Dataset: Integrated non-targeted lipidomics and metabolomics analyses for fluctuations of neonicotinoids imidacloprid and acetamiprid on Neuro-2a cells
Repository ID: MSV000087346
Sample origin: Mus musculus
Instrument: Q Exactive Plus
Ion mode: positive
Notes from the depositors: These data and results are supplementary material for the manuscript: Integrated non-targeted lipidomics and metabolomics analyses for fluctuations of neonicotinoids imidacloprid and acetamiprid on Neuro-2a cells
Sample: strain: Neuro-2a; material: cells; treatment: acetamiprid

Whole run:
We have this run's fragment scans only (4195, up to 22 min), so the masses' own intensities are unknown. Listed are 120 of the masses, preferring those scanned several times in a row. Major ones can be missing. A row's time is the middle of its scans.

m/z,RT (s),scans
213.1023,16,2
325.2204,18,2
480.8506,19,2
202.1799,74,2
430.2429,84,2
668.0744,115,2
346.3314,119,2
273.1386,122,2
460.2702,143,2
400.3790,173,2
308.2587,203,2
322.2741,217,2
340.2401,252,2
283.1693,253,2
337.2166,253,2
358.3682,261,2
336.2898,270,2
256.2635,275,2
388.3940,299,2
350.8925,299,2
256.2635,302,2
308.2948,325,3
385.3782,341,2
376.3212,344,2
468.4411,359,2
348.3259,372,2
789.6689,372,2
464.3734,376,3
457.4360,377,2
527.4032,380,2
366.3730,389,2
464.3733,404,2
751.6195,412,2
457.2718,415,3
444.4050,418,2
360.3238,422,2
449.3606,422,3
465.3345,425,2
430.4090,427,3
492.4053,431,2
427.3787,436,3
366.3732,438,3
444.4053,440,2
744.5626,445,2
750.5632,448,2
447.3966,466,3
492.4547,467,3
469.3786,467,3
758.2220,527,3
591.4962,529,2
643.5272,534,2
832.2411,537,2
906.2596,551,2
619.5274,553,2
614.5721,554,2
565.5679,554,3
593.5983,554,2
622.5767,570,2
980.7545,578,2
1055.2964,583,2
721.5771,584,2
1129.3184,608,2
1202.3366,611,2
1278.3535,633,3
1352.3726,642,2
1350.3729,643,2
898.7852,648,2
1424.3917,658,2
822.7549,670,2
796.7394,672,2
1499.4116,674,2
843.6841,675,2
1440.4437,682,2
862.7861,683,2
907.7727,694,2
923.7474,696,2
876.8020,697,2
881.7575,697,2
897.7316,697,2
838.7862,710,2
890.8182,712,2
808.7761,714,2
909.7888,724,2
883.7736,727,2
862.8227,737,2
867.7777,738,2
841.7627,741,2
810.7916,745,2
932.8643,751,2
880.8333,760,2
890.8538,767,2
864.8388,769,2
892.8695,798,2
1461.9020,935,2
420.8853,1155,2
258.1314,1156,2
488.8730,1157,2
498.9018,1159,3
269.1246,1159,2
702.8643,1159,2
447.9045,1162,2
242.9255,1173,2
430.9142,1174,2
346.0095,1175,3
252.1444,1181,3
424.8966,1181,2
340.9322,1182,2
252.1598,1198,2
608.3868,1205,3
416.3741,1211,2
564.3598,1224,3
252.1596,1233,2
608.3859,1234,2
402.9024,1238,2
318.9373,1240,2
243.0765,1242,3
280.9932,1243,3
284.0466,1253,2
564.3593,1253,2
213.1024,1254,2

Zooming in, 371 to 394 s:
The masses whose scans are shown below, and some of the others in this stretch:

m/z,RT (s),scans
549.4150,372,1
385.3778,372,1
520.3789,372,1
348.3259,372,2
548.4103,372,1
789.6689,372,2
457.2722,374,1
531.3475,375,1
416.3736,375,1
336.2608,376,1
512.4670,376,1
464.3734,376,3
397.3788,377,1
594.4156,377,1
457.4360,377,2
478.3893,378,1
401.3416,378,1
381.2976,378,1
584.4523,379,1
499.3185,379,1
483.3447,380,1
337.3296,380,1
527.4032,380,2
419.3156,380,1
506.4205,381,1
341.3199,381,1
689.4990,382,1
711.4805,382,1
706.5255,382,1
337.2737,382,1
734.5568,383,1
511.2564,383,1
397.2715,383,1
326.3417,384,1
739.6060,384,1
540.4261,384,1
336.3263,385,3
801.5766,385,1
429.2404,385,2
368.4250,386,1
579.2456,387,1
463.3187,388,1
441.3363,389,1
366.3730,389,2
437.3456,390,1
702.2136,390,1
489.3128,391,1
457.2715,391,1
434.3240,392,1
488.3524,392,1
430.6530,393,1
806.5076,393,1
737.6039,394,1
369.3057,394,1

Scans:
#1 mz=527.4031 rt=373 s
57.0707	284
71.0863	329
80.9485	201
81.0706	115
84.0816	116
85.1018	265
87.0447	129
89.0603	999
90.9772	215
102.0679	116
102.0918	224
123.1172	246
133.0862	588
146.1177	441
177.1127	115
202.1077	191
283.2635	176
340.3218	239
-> By mass alone: 146.1177 C7H16NO2+, 133.0862 C6H13O3+, 102.0918 C5H12NO+, 89.0603 C4H9O2+, 87.0447 C4H7O2+, 85.1018 C6H13+, 84.0816 C5H10N+, 81.0706 C6H9+, 71.0863 C5H11+. Commonly read as 133.0862 (polyethylene glycol unit), 89.0603 (polyethylene glycol unit), though other structures fit.

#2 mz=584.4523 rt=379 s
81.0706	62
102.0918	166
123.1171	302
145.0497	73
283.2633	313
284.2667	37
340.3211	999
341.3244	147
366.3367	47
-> Ion C33H62NO7+, likely [M+H]+ of C33H61NO7; structure open.
Peaks: m/z 81.0706 C6H9+; m/z 102.0918 C5H12NO+; m/z 145.0497 C6H9O4+; m/z 283.2633 C18H35O2+; m/z 340.3211 C21H42NO2+; m/z 366.3367 C23H44NO2+
Candidates for C33H61NO7 [M+H]+, with the chance of each: 19% CCCCCCCCCCCCCCCC(=O)OCCN1C(C)(C)CC(OC(=O)CCC(=O)OCCO)CC1(C)C (in silico); 81% something else

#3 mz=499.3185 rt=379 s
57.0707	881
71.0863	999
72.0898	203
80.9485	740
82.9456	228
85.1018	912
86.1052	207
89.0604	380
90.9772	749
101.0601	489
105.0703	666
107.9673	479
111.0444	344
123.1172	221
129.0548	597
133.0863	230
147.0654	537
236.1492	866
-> Tentative composition C29H48KO4+.
Peaks: m/z 57.0707 C4H9+; m/z 71.0863 C5H11+; m/z 85.1018 C6H13+; m/z 101.0601 C5H9O2+; m/z 105.0703 C8H9+; m/z 111.0444 C6H7O2+; m/z 129.0548 C6H9O3+; m/z 147.0654 C6H11O4+

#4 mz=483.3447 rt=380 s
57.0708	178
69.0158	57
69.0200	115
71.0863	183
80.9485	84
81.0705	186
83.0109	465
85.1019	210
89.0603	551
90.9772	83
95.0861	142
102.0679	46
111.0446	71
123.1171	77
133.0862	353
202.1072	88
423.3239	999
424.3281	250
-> Ion C29H48NaO4+, likely [M+Na]+ of C29H48O4; structure open.
Peaks: m/z 57.0708 C4H9+; m/z 71.0863 C5H11+; m/z 81.0705 C6H9+; m/z 83.0109 C2H4NaO2+; m/z 85.1019 C6H13+; m/z 95.0861 C7H11+; m/z 111.0446 C6H7O2+; m/z 423.3239 C27H44NaO2+ (C2H4O2 lost)

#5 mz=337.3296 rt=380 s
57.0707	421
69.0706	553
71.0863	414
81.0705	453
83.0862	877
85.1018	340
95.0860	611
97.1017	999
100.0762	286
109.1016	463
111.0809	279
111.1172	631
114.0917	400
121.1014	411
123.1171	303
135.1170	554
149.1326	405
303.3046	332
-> Tentative composition C22H42NO+. The selected precursor is its M+1 isotope peak.

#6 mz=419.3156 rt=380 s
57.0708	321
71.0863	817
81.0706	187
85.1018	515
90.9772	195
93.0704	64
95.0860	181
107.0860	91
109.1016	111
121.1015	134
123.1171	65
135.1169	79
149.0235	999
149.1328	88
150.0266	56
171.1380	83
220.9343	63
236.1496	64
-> Tentatively Diisononyl phthalate, CC(C)CCCCCCOC(=O)c1ccccc1C(=O)OCCCCCCC(C)C or a related isomer (C26H42O4, [M+H]+). Class: Benzene and substituted derivatives.
Peaks: m/z 57.0708 C4H9+; m/z 71.0863 C5H11+; m/z 81.0706 C6H9+; m/z 85.1018 C6H13+; m/z 93.0704 C7H9+; m/z 95.0860 C7H11+; m/z 107.0860 C8H11+; m/z 109.1016 C8H13+; m/z 121.1015 C9H13+; m/z 135.1169 C10H15+; m/z 149.0235 C8H5O3+; m/z 149.1328 C11H17+; m/z 171.1380 C10H19O2+

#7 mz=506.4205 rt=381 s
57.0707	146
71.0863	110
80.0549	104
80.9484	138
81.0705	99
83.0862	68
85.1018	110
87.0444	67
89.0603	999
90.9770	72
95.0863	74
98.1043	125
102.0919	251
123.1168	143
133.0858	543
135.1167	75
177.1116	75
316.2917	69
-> Tentative composition C31H56NO4+. The call may need more than this one scan.
Peaks: m/z 57.0707 C4H9+; m/z 71.0863 C5H11+; m/z 81.0705 C6H9+; m/z 83.0862 C6H11+; m/z 85.1018 C6H13+; m/z 87.0444 C4H7O2+; m/z 95.0863 C7H11+; m/z 135.1167 C10H15+

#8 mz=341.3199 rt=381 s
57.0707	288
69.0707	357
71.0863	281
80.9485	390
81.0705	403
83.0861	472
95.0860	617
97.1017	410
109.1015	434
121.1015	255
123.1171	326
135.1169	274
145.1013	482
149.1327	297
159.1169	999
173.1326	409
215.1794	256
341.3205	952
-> Tentative composition C25H41+.
Peaks: m/z 57.0707 C4H9+; m/z 69.0707 C5H9+; m/z 71.0863 C5H11+; m/z 81.0705 C6H9+; m/z 83.0861 C6H11+; m/z 95.0860 C7H11+; m/z 97.1017 C7H13+; m/z 109.1015 C8H13+; m/z 121.1015 C9H13+; m/z 135.1169 C10H15+; m/z 145.1013 C11H13+ (C14H28 lost); m/z 149.1327 C11H17+ (C14H24 lost); m/z 159.1169 C12H15+ (C13H26 lost); m/z 173.1326 C13H17+ (C12H24 lost); m/z 215.1794 C16H23+ (C9H18 lost); m/z 341.3205 C25H41+ (precursor)
Candidates for C25H42O [M+H-H2O]+, with the chance of each: 37% Nymphayol, CCCCC(C)C1CCC2C3CC=C4CC(O)CCC4(C)C3CCC12C; 8% CC(C)CCC(C)C1CCC2C3CC=C4CC(O)CCC4C3CCC12C; 6% CC(C)CC(C)C1CCC2C3CC=C4CC(O)CCC4(C)C3CCC12C; 49% something else

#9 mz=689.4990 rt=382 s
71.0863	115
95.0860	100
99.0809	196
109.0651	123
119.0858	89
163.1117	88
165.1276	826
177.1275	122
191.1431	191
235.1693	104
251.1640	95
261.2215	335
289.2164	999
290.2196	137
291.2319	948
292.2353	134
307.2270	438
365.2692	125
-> The ion is C41H69O8+. Class: Fatty Acyls.
Peaks: m/z 71.0863 C5H11+; m/z 95.0860 C7H11+; m/z 99.0809 C6H11O+; m/z 109.0651 C7H9O+; m/z 119.0858 C9H11+; m/z 163.1117 C11H15O+; m/z 165.1276 C11H17O+; m/z 177.1275 C12H17O+; m/z 191.1431 C13H19O+; m/z 235.1693 C15H23O2+; m/z 251.1640 C15H23O3+; m/z 261.2215 C18H29O+; m/z 289.2164 C19H29O2+; m/z 291.2319 C19H31O2+; m/z 307.2270 C19H31O3+; m/z 365.2692 C22H37O4+

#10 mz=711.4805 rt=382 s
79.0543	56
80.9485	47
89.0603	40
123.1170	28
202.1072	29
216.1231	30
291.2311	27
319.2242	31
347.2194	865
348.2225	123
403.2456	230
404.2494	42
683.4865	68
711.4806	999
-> Tentative composition C41H68NaO8+.
Peaks: m/z 79.0543 C6H7+; m/z 347.2194 C19H32NaO4+; m/z 403.2456 C22H36NaO5+; m/z 683.4865 C40H68NaO7+ (CO lost); m/z 711.4806 C41H68NaO8+ (precursor)

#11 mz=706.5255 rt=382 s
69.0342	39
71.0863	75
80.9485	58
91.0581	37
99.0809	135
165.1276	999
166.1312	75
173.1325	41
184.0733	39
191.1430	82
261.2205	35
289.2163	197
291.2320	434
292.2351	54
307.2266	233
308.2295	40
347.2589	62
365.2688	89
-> Ion C41H72NO8+, likely [M+NH4]+ of C41H68O8; structure open. Class: Fatty Acyls.
Peaks: m/z 71.0863 C5H11+; m/z 99.0809 C6H11O+; m/z 165.1276 C11H17O+; m/z 173.1325 C13H17+; m/z 191.1430 C13H19O+; m/z 289.2163 C19H29O2+; m/z 291.2320 C19H31O2+; m/z 307.2266 C19H31O3+; m/z 347.2589 C22H35O3+; m/z 365.2688 C22H37O4+

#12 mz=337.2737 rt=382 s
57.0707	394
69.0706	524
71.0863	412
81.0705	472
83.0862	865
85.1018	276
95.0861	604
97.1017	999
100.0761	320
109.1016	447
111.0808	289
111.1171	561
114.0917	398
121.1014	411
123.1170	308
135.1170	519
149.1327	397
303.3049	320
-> The ion is C21H37O3+.
Peaks: m/z 57.0707 C4H9+; m/z 69.0706 C5H9+; m/z 71.0863 C5H11+; m/z 81.0705 C6H9+; m/z 83.0862 C6H11+; m/z 85.1018 C6H13+; m/z 95.0861 C7H11+; m/z 97.1017 C7H13+; m/z 109.1016 C8H13+; m/z 111.0808 C7H11O+; m/z 111.1171 C8H15+; m/z 121.1014 C9H13+; m/z 135.1170 C10H15+; m/z 149.1327 C11H17+ (C10H20O3 lost)

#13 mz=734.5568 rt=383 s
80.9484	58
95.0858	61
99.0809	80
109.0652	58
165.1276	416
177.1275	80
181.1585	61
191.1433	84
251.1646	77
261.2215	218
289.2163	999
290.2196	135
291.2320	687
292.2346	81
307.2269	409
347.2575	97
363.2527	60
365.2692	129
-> Ion C43H76NO8+, likely [M+NH4]+ of C43H72O8; structure open. Class: Fatty Acyls.
Peaks: m/z 95.0858 C7H11+; m/z 99.0809 C6H11O+; m/z 109.0652 C7H9O+; m/z 165.1276 C11H17O+; m/z 177.1275 C12H17O+; m/z 181.1585 C12H21O+; m/z 191.1433 C13H19O+; m/z 251.1646 C15H23O3+; m/z 261.2215 C18H29O+; m/z 289.2163 C19H29O2+; m/z 291.2320 C19H31O2+; m/z 307.2269 C19H31O3+; m/z 365.2692 C22H37O4+
Candidates for C43H72O8 [M+NH4]+, with the chance of each: 7% CCCCCc1cc(C)c(CCCCCCCCC(=O)OCC(CO)OC(=O)CCCCCCCCCCc2oc(CCCCCO)cc2C)o1 (in silico); 6% CCCCCc1cc(C)c(CCCCCCCCC(=O)OC(CO)COC(=O)CCCCCCCCCCc2oc(CCCCCO)cc2C)o1 (in silico); 87% something else

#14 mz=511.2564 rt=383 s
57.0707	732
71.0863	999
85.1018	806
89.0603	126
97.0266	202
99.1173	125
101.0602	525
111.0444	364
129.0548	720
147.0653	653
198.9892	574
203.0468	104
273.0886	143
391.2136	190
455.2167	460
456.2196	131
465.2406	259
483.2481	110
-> By mass alone: 129.0548 C6H9O3+, 111.0444 C6H7O2+, 101.0602 C5H9O2+, 99.1173 C7H15+, 89.0603 C4H9O2+, 85.1018 C6H13+.

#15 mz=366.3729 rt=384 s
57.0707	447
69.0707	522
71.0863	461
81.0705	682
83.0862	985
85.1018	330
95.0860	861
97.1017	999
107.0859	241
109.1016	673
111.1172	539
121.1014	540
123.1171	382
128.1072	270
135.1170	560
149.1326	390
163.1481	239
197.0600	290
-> Ion C24H48NO+, likely [M+H]+ of C24H47NO; structure open. Class: Fatty Acyls.
Peaks: m/z 57.0707 C4H9+; m/z 69.0707 C5H9+; m/z 71.0863 C5H11+; m/z 81.0705 C6H9+; m/z 83.0862 C6H11+; m/z 85.1018 C6H13+; m/z 95.0860 C7H11+; m/z 97.1017 C7H13+; m/z 107.0859 C8H11+; m/z 109.1016 C8H13+; m/z 111.1172 C8H15+; m/z 121.1014 C9H13+; m/z 128.1072 C7H14NO+; m/z 135.1170 C10H15+; m/z 149.1326 C11H17+; m/z 163.1481 C12H19+

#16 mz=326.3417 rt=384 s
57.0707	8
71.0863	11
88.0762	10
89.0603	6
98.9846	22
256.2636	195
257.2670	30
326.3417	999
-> Ion C21H44NO+, likely [M+H]+ of C21H43NO; structure open. Class: Fatty Acyls.
Peaks: m/z 57.0707 C4H9+; m/z 71.0863 C5H11+; m/z 88.0762 C4H10NO+; m/z 256.2636 C16H34NO+ (C5H10 lost); m/z 326.3417 C21H44NO+ (precursor)
Candidates for C21H43NO [M+H]+, with the chance of each: 16% amylamine-C16:0, CCCCCCCCCCCCCCCC(=O)NCCCCC; 10% N-(3-methylbutyl)hexadecanamide, CCCCCCCCCCCCCCCC(=O)NCCC(C)C; 6% CCCCCCCCCCCCCCCC(=O)NCC(C)CC (in silico); 68% something else

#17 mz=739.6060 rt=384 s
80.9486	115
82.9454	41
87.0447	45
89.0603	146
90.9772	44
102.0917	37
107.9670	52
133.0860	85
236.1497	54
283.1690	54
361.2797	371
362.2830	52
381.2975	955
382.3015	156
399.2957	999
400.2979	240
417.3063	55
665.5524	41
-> The ion is C42H84NaO8+.

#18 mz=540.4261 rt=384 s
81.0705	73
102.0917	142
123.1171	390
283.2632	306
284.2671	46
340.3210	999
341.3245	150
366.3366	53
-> Ion C31H58NO6+, likely [M+H]+ of C31H57NO6; structure open. Class: Fatty Acyls.
Peaks: m/z 81.0705 C6H9+; m/z 102.0917 C5H12NO+; m/z 283.2632 C18H35O2+; m/z 340.3210 C21H42NO2+; m/z 366.3366 C23H44NO2+ (C8H14O4 lost)
Candidates for C31H57NO6 [M+H]+, with the chance of each: 23% CCCCCCCCCCCCCCCC(=O)OCCN1C(C)(C)CC(OC(=O)CCC(=O)O)CC1(C)C (in silico); 77% something else

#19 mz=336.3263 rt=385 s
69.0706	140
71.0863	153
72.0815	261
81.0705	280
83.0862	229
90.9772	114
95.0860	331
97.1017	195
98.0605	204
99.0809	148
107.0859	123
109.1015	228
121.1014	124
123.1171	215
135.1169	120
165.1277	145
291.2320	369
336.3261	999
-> Ion C22H42NO+, likely [M+H]+ of C22H41NO; structure open.
Peaks: m/z 69.0706 C5H9+; m/z 71.0863 C5H11+; m/z 72.0815 C4H10N+; m/z 81.0705 C6H9+; m/z 83.0862 C6H11+; m/z 95.0860 C7H11+; m/z 97.1017 C7H13+; m/z 98.0605 C5H8NO+; m/z 99.0809 C6H11O+; m/z 107.0859 C8H11+; m/z 109.1015 C8H13+; m/z 121.1014 C9H13+; m/z 135.1169 C10H15+; m/z 165.1277 C11H17O+ (C11H25N lost); m/z 336.3261 C22H42NO+ (precursor)

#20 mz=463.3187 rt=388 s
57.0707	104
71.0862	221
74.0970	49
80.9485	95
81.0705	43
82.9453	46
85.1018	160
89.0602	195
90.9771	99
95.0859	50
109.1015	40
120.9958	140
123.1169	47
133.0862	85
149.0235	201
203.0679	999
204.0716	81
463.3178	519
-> Ion C29H44NaO3+, likely [M+Na]+ of C29H44O3; structure open.
Peaks: m/z 57.0707 C4H9+; m/z 71.0862 C5H11+; m/z 81.0705 C6H9+; m/z 85.1018 C6H13+; m/z 95.0859 C7H11+; m/z 109.1015 C8H13+; m/z 149.0235 C8H5O3+; m/z 203.0679 C10H12NaO3+; m/z 463.3178 C29H44NaO3+ (precursor)

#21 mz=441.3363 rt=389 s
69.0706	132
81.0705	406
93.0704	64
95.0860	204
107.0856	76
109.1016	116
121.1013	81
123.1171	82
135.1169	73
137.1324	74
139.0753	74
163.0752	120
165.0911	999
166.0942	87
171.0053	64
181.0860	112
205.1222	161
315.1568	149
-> Comes out with scan 20, and the two masses fit one molecule, C29H44O3, as [M+Na]+ there and [M+H]+ here. So this ion is probably C29H45O3+.
Peaks: m/z 69.0706 C5H9+; m/z 81.0705 C6H9+; m/z 93.0704 C7H9+; m/z 95.0860 C7H11+; m/z 107.0856 C8H11+; m/z 109.1016 C8H13+; m/z 121.1013 C9H13+; m/z 135.1169 C10H15+; m/z 137.1324 C10H17+; m/z 139.0753 C8H11O2+; m/z 163.0752 C10H11O2+; m/z 165.0911 C10H13O2+; m/z 181.0860 C10H13O3+; m/z 205.1222 C13H17O2+
Candidates for C29H44O3 [M+H]+, with the chance of each: 41% Vatiquinone, CC(C)=CCCC(C)=CCCC(C)=CCCC(C)(O)CCC1=C(C)C(=O)C(C)=C(C)C1=O; 13% 13'-hydroxy-alpha-tocotrienol, CC(=CCCC(C)=CCCC(C)=CCCC1(C)CCc2c(C)c(O)c(C)c(C)c2O1)CO; 6% CC(C)=CCCC(C)=CCCC(C)=CCCC1(C)CCc2c(CO)c(O)c(C)c(C)c2O1; 40% something else

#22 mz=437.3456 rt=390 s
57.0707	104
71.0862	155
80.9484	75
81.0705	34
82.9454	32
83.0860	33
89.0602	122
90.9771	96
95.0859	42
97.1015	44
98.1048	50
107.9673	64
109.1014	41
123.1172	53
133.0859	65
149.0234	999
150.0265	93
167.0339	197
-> By mass alone: 149.0234 C8H5O3+, 133.0859 C6H13O3+, 89.0602 C4H9O2+, 71.0862 C5H11+. Commonly read as 149.0234 (phthalate), though other structures fit.

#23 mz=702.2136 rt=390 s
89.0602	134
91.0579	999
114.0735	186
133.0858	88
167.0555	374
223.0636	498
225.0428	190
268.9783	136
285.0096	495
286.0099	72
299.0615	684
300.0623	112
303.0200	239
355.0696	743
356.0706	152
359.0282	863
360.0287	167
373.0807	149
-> Reads as siloxane background ion.

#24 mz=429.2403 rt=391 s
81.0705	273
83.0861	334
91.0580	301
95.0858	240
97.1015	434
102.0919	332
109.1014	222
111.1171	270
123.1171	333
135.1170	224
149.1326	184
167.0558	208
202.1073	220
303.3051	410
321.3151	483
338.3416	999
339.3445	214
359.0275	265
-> By mass alone: 149.1326 C11H17+, 135.1170 C10H15+, 111.1171 C8H15+, 109.1014 C8H13+, 102.0919 C5H12NO+, 97.1015 C7H13+, 95.0858 C7H11+, 83.0861 C6H11+, 81.0705 C6H9+.

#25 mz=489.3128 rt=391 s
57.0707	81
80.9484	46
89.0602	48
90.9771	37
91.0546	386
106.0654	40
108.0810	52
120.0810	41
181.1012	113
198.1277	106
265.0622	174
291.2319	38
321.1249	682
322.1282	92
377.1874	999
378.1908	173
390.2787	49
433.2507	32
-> Tentative composition C29H46O4P+. A better scan would help confirm this.

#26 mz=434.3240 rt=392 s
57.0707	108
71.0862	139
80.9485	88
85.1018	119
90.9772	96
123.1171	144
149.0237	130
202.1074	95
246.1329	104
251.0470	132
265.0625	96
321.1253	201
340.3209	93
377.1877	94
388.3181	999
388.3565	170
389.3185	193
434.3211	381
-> By mass alone: 85.1018 C6H13+, 71.0862 C5H11+.

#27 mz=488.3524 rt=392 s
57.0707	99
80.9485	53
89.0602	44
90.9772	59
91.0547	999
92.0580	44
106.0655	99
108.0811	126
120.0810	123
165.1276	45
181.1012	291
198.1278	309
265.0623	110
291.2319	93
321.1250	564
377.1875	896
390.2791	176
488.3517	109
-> By mass alone: 120.0810 C8H10N+, 108.0811 C7H10N+, 106.0655 C7H8N+, 91.0547 C7H7+. Commonly read as 91.0547 (benzyl or tropylium), though other structures fit.

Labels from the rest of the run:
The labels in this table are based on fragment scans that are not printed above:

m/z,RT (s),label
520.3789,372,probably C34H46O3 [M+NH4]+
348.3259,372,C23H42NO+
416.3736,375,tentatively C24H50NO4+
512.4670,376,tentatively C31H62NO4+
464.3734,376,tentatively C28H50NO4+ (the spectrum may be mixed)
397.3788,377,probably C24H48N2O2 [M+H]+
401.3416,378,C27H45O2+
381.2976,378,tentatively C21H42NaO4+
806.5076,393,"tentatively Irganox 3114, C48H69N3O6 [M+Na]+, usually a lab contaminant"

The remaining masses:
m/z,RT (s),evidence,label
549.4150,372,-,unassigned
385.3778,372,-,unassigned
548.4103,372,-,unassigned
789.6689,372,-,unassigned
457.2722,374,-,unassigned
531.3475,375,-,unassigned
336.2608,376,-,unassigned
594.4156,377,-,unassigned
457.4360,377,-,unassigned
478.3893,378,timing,probably [M+NH4]+ of the molecule that gives 483.3447 (C29H48O4)
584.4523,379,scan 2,probably C33H61NO7 [M+H]+
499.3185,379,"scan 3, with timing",probably [M+K]+ of the molecule that gives 483.3447 (C29H48O4)
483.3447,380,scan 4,probably C29H48O4 [M+Na]+
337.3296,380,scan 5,perhaps an isotope peak of C22H42NO+
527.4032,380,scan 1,unassigned
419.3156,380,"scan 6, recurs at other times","tentatively Diisononyl phthalate or an isomer, C26H42O4 [M+H]+, usually a lab contaminant (perhaps background, or a peak's tail)"
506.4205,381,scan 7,tentatively C31H56NO4+
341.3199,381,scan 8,tentatively C25H41+
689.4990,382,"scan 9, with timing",probably [M+H]+ of the molecule that gives 706.5255 (C41H68O8)
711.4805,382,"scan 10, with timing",probably [M+Na]+ of the molecule that gives 706.5255 (C41H68O8)
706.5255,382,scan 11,probably C41H68O8 [M+NH4]+
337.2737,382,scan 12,C21H37O3+
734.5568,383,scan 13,probably C43H72O8 [M+NH4]+
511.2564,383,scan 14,unassigned
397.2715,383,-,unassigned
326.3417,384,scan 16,probably C21H43NO [M+H]+
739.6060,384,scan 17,probably C42H84NaO8+
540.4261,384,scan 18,probably C31H57NO6 [M+H]+
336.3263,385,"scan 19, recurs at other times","probably C22H41NO [M+H]+ (perhaps background, or a peak's tail)"
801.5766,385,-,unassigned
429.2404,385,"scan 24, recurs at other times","unassigned (perhaps background, or a peak's tail)"
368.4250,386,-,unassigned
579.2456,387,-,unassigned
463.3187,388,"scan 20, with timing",probably [M+Na]+ of the molecule that gives 441.3363 (C29H44O3)
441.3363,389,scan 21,probably C29H44O3 [M+H]+
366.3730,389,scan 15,probably C24H47NO [M+H]+
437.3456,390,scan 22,unassigned
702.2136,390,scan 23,probably a siloxane background ion
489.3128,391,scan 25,tentatively C29H46O4P+
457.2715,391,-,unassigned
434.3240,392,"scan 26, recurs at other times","unassigned (perhaps background, or a peak's tail)"
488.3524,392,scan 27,unassigned
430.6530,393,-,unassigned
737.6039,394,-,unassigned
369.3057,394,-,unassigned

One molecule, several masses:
- At 380 s, 3 masses probably come from one molecule, C29H48O4: 483.3447 [M+Na]+, 478.3893 [M+NH4]+ and 499.3185 [M+K]+.
- At 382 s, 3 masses probably come from one molecule, C41H68O8: 706.5255 [M+NH4]+, 689.4990 [M+H]+ and 711.4805 [M+Na]+.
- At 389 s, 2 masses probably come from one molecule, C29H44O3: 441.3363 [M+H]+ and 463.3187 [M+Na]+.